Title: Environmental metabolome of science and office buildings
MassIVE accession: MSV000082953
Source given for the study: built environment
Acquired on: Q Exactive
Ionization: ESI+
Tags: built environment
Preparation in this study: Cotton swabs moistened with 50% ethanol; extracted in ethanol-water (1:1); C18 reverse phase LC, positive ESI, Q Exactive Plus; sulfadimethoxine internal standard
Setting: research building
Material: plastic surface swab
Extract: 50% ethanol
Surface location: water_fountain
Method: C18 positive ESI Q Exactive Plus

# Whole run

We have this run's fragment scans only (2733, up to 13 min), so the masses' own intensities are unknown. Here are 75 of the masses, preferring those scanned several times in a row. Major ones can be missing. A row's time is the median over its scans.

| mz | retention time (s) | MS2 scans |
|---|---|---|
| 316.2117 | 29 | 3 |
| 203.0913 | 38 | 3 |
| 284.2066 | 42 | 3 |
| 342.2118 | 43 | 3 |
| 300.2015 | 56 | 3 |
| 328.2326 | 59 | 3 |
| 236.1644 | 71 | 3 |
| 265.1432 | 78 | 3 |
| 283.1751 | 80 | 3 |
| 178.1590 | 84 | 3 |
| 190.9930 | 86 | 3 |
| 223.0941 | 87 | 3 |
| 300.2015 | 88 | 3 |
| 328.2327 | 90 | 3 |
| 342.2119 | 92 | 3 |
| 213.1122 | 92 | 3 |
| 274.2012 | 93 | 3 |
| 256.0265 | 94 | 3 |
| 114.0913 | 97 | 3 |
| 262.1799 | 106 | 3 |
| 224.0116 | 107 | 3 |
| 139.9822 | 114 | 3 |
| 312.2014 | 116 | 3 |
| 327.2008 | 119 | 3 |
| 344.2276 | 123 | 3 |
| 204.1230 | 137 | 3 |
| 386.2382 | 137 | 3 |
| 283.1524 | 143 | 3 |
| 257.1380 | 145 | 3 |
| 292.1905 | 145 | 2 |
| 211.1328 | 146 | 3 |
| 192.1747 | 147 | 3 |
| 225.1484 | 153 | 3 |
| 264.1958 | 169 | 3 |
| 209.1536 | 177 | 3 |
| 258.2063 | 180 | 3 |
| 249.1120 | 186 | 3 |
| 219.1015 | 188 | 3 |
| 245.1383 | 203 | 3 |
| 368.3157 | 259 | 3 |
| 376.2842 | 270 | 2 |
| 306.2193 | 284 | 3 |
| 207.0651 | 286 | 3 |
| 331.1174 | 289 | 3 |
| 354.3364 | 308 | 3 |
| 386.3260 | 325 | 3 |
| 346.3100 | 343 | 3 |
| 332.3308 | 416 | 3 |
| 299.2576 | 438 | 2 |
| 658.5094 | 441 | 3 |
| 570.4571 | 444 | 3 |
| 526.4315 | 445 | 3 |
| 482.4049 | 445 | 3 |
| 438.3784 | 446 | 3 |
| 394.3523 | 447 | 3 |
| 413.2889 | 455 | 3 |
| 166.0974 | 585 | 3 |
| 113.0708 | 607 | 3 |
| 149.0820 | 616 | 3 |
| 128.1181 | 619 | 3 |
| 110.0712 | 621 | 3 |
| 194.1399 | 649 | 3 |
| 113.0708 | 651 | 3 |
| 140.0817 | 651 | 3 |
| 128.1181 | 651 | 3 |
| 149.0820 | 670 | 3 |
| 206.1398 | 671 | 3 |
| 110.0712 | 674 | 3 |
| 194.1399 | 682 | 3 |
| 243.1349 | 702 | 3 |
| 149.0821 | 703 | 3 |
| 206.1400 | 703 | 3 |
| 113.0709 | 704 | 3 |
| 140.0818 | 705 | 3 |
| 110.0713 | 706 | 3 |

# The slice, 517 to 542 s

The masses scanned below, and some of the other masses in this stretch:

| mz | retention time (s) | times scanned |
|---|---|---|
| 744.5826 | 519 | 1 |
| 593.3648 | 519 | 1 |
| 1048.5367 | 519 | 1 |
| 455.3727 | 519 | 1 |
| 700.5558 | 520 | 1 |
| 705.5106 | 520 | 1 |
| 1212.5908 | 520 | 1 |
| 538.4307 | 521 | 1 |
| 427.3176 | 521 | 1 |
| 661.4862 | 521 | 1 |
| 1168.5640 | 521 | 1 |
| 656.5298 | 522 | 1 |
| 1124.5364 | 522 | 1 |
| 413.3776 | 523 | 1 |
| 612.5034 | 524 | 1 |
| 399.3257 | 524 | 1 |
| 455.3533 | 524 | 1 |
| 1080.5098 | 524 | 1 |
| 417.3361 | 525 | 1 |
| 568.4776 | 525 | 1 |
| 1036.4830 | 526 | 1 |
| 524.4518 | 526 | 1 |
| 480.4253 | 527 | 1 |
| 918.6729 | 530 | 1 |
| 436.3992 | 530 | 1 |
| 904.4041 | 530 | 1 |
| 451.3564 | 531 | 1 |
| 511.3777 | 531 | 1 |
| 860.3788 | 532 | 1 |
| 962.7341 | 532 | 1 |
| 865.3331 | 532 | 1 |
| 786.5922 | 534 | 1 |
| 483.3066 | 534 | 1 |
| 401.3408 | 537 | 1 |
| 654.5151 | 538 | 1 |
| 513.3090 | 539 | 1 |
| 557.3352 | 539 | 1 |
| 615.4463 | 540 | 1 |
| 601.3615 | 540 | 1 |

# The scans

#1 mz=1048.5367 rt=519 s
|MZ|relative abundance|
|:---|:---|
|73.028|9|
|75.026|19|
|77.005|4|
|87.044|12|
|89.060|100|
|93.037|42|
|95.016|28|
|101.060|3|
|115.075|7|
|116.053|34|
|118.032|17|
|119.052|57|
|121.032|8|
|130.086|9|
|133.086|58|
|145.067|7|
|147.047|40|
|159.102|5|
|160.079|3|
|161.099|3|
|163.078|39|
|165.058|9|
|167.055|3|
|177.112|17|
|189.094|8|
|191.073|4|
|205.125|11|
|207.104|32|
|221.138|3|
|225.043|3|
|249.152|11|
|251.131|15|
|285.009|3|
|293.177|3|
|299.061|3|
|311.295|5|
Fragments with one fitting formula: 133.086 C6H13O3+, 130.086 C6H12NO2+, 115.075 C6H11O2+, 89.060 C4H9O2+, 87.044 C4H7O2+, 73.028 C3H5O2+. Possible markers: 133.086 (polyethylene glycol unit), 89.060 (polyethylene glycol unit).

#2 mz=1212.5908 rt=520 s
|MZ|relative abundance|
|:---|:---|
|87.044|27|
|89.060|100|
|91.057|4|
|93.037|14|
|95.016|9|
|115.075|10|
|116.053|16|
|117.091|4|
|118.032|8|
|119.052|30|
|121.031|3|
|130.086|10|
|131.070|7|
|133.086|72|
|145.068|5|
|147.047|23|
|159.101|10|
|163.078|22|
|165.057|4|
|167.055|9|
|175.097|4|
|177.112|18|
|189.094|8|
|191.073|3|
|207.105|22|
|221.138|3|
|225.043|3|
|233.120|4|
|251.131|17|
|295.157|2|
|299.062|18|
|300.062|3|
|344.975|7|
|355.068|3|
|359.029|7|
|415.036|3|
Fragments with one fitting formula: 159.101 C8H15O3+, 133.086 C6H13O3+, 131.070 C6H11O3+, 130.086 C6H12NO2+, 115.075 C6H11O2+, 89.060 C4H9O2+, 87.044 C4H7O2+. Possible markers: 133.086 (polyethylene glycol unit), 89.060 (polyethylene glycol unit).

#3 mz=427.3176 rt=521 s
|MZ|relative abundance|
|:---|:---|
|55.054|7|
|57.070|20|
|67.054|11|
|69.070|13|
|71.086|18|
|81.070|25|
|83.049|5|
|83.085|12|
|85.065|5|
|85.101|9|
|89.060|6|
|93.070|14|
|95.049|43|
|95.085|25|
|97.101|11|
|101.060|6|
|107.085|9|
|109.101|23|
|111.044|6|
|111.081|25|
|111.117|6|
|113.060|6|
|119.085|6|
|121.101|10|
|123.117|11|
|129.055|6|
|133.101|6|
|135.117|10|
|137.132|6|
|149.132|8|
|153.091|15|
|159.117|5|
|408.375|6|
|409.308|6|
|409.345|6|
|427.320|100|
Precursor loses H2O to 409.308. Fragments with one fitting formula: 159.117 C12H15+, 149.132 C11H17+, 137.132 C10H17+, 135.117 C10H15+, 133.101 C10H13+, 129.055 C6H9O3+, 123.117 C9H15+, 121.101 C9H13+, 119.085 C9H11+, 113.060 C6H9O2+, 111.117 C8H15+, 111.081 C7H11O+, 111.044 C6H7O2+, 109.101 C8H13+, 107.085 C8H11+, 101.060 C5H9O2+, 97.101 C7H13+, 95.085 C7H11+, 95.049 C6H7O+, 93.070 C7H9+, 89.060 C4H9O2+, 85.101 C6H13+, 85.065 C5H9O+, 83.085 C6H11+, 83.049 C5H7O+, 81.070 C6H9+, 71.086 C5H11+, 69.070 C5H9+, 67.054 C5H7+, 57.070 C4H9+, 55.054 C4H7+. Formula candidates: C26H44NaO3+, score 0.35.

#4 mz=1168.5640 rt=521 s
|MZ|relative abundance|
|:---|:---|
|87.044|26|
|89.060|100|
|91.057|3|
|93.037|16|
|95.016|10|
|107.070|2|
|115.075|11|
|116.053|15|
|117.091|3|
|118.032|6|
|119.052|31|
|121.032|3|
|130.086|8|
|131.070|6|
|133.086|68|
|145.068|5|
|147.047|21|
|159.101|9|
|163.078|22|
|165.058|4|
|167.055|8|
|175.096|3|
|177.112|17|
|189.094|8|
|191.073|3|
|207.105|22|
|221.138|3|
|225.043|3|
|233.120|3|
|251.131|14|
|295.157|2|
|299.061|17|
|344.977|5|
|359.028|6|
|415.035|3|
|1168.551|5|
Fragments with one fitting formula: 159.101 C8H15O3+, 133.086 C6H13O3+, 131.070 C6H11O3+, 130.086 C6H12NO2+, 115.075 C6H11O2+, 89.060 C4H9O2+, 87.044 C4H7O2+. Possible markers: 133.086 (polyethylene glycol unit), 89.060 (polyethylene glycol unit).

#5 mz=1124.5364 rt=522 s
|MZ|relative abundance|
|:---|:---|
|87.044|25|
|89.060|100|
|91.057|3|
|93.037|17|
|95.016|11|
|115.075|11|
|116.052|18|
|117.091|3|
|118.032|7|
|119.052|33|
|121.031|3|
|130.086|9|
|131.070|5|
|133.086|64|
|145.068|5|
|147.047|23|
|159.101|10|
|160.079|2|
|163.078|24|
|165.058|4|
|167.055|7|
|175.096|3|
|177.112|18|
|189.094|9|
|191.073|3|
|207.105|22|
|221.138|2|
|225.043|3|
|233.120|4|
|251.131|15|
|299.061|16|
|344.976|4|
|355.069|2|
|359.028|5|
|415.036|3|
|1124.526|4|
Fragments with one fitting formula: 159.101 C8H15O3+, 133.086 C6H13O3+, 131.070 C6H11O3+, 130.086 C6H12NO2+, 115.075 C6H11O2+, 89.060 C4H9O2+, 87.044 C4H7O2+. Possible markers: 133.086 (polyethylene glycol unit), 89.060 (polyethylene glycol unit).

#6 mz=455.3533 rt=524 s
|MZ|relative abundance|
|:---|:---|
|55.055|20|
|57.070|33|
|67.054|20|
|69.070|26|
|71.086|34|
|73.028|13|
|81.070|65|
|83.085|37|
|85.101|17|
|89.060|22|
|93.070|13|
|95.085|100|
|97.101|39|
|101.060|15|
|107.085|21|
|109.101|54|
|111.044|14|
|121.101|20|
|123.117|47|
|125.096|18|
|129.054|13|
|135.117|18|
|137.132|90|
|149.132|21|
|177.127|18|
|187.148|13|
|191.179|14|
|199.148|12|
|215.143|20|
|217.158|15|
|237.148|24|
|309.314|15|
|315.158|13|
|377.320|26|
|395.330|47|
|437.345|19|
Ion C30H47O3+, likely [M+H]+ of C30H46O3; structure open.
Peaks:
- 55.055 C4H7+
- 57.070 C4H9+
- 67.054 C5H7+
- 69.070 C5H9+
- 71.086 C5H11+
- 73.028 C3H5O2+
- 81.070 C6H9+
- 83.085 C6H11+
- 85.101 C6H13+
- 93.070 C7H9+
- 95.085 C7H11+
- 97.101 C7H13+
- 101.060 C5H9O2+
- 107.085 C8H11+
- 109.101 C8H13+
- 111.044 C6H7O2+
- 121.101 C9H13+
- 123.117 C9H15+
- 125.096 C8H13O+
- 129.054 C6H9O3+
- 135.117 C10H15+
- 137.132 C10H17+
- 149.132 C11H17+
- 177.127 C12H17O+
- 187.148 C14H19+
- 191.179 C14H23+
- 199.148 C15H19+
- 215.143 C15H19O+
- 217.158 C15H21O+
- 237.148 C14H21O3+
- 309.314 C21H41O+ (C9H6O2 lost)
- 377.320 C28H41+ (C2H6O3 lost)
- 395.330 C28H43O+ (C2H4O2 lost)

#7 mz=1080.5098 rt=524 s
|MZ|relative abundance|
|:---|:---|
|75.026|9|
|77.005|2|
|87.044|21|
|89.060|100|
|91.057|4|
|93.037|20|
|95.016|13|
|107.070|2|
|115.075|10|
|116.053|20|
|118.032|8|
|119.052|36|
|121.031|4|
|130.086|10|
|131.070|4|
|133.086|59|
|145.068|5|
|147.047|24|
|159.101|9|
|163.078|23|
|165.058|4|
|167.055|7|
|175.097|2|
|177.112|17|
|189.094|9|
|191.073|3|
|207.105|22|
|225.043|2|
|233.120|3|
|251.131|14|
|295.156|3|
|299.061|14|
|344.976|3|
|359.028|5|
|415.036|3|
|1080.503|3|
Fragments with one fitting formula: 159.101 C8H15O3+, 133.086 C6H13O3+, 130.086 C6H12NO2+, 115.075 C6H11O2+, 89.060 C4H9O2+, 87.044 C4H7O2+. Possible markers: 133.086 (polyethylene glycol unit), 89.060 (polyethylene glycol unit).

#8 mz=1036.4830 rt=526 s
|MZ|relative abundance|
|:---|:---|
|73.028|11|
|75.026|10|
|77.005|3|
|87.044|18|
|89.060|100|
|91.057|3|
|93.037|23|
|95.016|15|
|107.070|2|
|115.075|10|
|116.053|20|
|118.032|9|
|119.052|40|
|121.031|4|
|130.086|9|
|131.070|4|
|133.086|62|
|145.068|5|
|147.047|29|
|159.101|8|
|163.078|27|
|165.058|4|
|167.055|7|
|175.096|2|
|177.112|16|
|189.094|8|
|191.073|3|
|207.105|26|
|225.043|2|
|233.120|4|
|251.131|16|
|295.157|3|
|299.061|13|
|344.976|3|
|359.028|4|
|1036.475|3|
Fragments with one fitting formula: 159.101 C8H15O3+, 133.086 C6H13O3+, 130.086 C6H12NO2+, 115.075 C6H11O2+, 89.060 C4H9O2+, 87.044 C4H7O2+, 73.028 C3H5O2+. Possible markers: 133.086 (polyethylene glycol unit), 89.060 (polyethylene glycol unit).

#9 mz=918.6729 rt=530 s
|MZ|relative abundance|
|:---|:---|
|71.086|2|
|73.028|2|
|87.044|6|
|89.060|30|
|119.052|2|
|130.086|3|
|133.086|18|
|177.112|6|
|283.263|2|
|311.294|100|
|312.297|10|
Likely CCCCCCCCCCCCCCCCCC(=O)OCCOCCOCCOCCOCCOCCOCCOCCOCCOCCOCCOCCOCCOCCO or a close isomer (C46H92O16, [M+NH4]+). Class: Fatty Acyls.
Peaks:
- 87.044 C4H7O2+
- 89.060 C4H9O2+
- 133.086 C6H13O3+
- 177.112 C8H17O4+
- 311.294 C20H39O2+

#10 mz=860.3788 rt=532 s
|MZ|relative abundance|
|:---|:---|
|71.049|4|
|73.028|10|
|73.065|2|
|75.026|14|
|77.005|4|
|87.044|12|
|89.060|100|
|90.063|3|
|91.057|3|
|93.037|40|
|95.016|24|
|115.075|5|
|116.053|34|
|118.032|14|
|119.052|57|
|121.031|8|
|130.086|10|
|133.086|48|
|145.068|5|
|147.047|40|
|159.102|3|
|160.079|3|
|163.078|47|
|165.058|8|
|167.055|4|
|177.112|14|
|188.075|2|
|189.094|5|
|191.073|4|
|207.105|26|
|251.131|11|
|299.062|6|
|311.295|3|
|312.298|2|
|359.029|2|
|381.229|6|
Fragments with one fitting formula: 133.086 C6H13O3+, 130.086 C6H12NO2+, 89.060 C4H9O2+, 87.044 C4H7O2+, 73.028 C3H5O2+. Possible markers: 133.086 (polyethylene glycol unit), 89.060 (polyethylene glycol unit).

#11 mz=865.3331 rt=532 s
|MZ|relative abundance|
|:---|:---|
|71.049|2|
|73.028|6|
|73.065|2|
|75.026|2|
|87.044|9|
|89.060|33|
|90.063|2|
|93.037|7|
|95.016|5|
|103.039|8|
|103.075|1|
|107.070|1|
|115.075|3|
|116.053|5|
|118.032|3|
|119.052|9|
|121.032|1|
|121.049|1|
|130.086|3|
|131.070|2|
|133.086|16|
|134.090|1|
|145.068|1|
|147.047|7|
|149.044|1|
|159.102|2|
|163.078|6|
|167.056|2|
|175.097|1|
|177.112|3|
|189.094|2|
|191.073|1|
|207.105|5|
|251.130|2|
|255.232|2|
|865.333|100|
Fragments with one fitting formula: 159.102 C8H15O3+, 133.086 C6H13O3+, 131.070 C6H11O3+, 130.086 C6H12NO2+, 115.075 C6H11O2+, 103.039 C4H7O3+, 89.060 C4H9O2+, 87.044 C4H7O2+, 73.065 C4H9O+, 73.028 C3H5O2+, 71.049 C4H7O+. Possible markers: 133.086 (polyethylene glycol unit), 89.060 (polyethylene glycol unit).

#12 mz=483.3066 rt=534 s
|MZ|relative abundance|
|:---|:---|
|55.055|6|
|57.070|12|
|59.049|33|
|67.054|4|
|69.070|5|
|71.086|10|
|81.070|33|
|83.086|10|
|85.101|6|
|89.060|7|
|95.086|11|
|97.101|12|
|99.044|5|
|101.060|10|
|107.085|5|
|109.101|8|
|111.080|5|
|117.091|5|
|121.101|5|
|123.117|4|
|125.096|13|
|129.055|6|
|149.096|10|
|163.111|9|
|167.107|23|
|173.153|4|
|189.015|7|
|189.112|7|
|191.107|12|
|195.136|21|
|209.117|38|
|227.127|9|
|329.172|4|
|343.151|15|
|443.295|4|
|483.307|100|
Tentative composition C28H44NaO5+. This ion alone may not settle the call.
Peaks:
- 55.055 C4H7+
- 57.070 C4H9+
- 59.049 C3H7O+
- 67.054 C5H7+
- 69.070 C5H9+
- 71.086 C5H11+
- 81.070 C6H9+
- 83.086 C6H11+
- 85.101 C6H13+
- 95.086 C7H11+
- 97.101 C7H13+
- 99.044 C5H7O2+
- 101.060 C5H9O2+
- 107.085 C8H11+
- 109.101 C8H13+
- 111.080 C7H11O+
- 117.091 C6H13O2+
- 121.101 C9H13+
- 123.117 C9H15+
- 125.096 C8H13O+
- 129.055 C6H9O3+
- 149.096 C10H13O+
- 163.111 C11H15O+
- 167.107 C10H15O2+
- 173.153 C10H21O2+
- 189.015 C8H6NaO4+
- 189.112 C9H17O4+
- 191.107 C12H15O2+
- 195.136 C10H20NaO2+
- 209.117 C12H17O3+
- 227.127 C12H19O4+
- 329.172 C18H26NaO4+ (C10H18O lost)
- 343.151 C18H24NaO5+ (C10H20 lost)
- 483.307 C28H44NaO5+ (precursor)

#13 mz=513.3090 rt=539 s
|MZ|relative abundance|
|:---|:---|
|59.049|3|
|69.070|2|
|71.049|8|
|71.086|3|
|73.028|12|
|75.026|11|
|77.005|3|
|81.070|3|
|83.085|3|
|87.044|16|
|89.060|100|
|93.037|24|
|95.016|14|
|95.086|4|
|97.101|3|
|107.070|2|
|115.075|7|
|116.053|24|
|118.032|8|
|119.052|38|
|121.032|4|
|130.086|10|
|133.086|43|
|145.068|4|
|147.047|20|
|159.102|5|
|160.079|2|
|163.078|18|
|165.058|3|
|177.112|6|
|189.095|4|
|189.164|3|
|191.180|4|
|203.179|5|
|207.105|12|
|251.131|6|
Fragments with one fitting formula: 133.086 C6H13O3+, 130.086 C6H12NO2+, 115.075 C6H11O2+, 89.060 C4H9O2+, 87.044 C4H7O2+, 73.028 C3H5O2+, 71.049 C4H7O+. Possible markers: 133.086 (polyethylene glycol unit), 89.060 (polyethylene glycol unit). Formula candidates: C24H49O9S+, score 0.27.

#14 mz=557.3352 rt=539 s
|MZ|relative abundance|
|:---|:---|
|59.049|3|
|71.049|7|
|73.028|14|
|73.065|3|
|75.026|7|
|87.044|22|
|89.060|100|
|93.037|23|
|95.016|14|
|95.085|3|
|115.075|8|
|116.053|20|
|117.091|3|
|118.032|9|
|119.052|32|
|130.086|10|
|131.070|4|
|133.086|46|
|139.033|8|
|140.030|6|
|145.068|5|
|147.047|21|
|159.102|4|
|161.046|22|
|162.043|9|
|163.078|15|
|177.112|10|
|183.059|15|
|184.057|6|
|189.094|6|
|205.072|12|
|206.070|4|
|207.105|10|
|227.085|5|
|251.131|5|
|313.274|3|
Fragments with one fitting formula: 133.086 C6H13O3+, 130.086 C6H12NO2+, 115.075 C6H11O2+, 89.060 C4H9O2+, 87.044 C4H7O2+, 73.028 C3H5O2+, 71.049 C4H7O+. Possible markers: 133.086 (polyethylene glycol unit), 89.060 (polyethylene glycol unit).

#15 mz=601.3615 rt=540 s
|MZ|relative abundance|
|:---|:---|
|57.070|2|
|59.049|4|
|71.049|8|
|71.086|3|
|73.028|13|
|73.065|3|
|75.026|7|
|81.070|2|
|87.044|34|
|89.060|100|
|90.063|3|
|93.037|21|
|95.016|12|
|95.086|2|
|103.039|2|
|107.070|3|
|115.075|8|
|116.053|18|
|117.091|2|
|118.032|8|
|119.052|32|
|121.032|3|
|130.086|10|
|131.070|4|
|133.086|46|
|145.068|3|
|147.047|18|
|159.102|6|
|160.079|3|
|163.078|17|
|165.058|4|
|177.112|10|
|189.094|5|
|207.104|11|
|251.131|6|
Fragments with one fitting formula: 159.102 C8H15O3+, 133.086 C6H13O3+, 130.086 C6H12NO2+, 115.075 C6H11O2+, 89.060 C4H9O2+, 87.044 C4H7O2+, 73.028 C3H5O2+, 71.049 C4H7O+. Possible markers: 133.086 (polyethylene glycol unit), 89.060 (polyethylene glycol unit).

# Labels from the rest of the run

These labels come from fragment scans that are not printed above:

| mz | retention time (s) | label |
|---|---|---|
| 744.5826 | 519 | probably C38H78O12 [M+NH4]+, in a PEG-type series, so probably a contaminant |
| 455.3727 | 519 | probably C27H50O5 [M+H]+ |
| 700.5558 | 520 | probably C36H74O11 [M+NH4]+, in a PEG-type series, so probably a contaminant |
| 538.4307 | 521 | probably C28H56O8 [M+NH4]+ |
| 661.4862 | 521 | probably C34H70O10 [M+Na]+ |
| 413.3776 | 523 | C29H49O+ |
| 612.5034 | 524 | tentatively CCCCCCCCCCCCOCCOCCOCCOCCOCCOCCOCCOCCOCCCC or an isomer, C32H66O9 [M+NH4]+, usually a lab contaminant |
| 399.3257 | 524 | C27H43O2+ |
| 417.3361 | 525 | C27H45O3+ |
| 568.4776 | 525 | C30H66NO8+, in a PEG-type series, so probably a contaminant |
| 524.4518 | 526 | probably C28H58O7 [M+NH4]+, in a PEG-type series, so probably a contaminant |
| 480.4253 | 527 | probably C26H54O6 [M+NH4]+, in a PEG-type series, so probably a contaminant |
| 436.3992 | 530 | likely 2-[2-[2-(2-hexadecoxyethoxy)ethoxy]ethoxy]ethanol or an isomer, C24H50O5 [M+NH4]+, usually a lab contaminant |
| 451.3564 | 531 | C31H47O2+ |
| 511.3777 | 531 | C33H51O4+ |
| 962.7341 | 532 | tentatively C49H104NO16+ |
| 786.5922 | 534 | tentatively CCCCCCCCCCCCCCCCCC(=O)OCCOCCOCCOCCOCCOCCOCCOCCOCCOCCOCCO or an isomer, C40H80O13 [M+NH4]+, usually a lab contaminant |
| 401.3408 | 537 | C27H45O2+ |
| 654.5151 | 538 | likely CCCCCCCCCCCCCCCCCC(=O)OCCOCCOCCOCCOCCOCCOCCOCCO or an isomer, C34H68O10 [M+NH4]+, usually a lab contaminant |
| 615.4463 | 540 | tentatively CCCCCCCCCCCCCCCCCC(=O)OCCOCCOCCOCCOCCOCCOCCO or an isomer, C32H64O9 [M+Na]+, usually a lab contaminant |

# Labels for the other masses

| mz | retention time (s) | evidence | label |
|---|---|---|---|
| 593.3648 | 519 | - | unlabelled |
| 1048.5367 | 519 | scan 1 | unlabelled |
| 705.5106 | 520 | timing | probably [M+Na]+ of the molecule that gives 700.5558 (C36H74O11), in a PEG-type series, so probably a contaminant |
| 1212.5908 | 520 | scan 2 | unlabelled |
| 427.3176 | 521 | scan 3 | unlabelled |
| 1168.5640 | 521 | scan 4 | unlabelled |
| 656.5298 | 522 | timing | probably [M+NH4]+ of the molecule that gives 661.4862 (C34H70O10) |
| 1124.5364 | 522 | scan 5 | unlabelled |
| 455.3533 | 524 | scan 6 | probably C30H46O3 [M+H]+ |
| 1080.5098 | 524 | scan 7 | unlabelled |
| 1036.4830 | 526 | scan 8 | unlabelled |
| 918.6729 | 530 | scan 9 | likely CCCCCCCCCCCCCCCCCC(=O)OCCOCCOCCOCCOCCOCCOCCOCCOCCOCCOCCOCCOCCOCCO or an isomer, C46H92O16 [M+NH4]+, usually a lab contaminant |
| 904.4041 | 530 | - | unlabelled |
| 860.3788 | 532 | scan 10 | unlabelled |
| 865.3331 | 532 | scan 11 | unlabelled |
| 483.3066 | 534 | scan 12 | tentatively C28H44NaO5+ |
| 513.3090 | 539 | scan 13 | unlabelled |
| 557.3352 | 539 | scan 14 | unlabelled |
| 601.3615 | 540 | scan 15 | unlabelled |

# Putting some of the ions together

- At 520 s, 2 masses probably come from one molecule, C36H74O11, in a PEG-type series, so probably a contaminant: 700.5558 [M+NH4]+ and 705.5106 [M+Na]+.
- At 521 s, 2 masses probably come from one molecule, C34H70O10: 661.4862 [M+Na]+ and 656.5298 [M+NH4]+.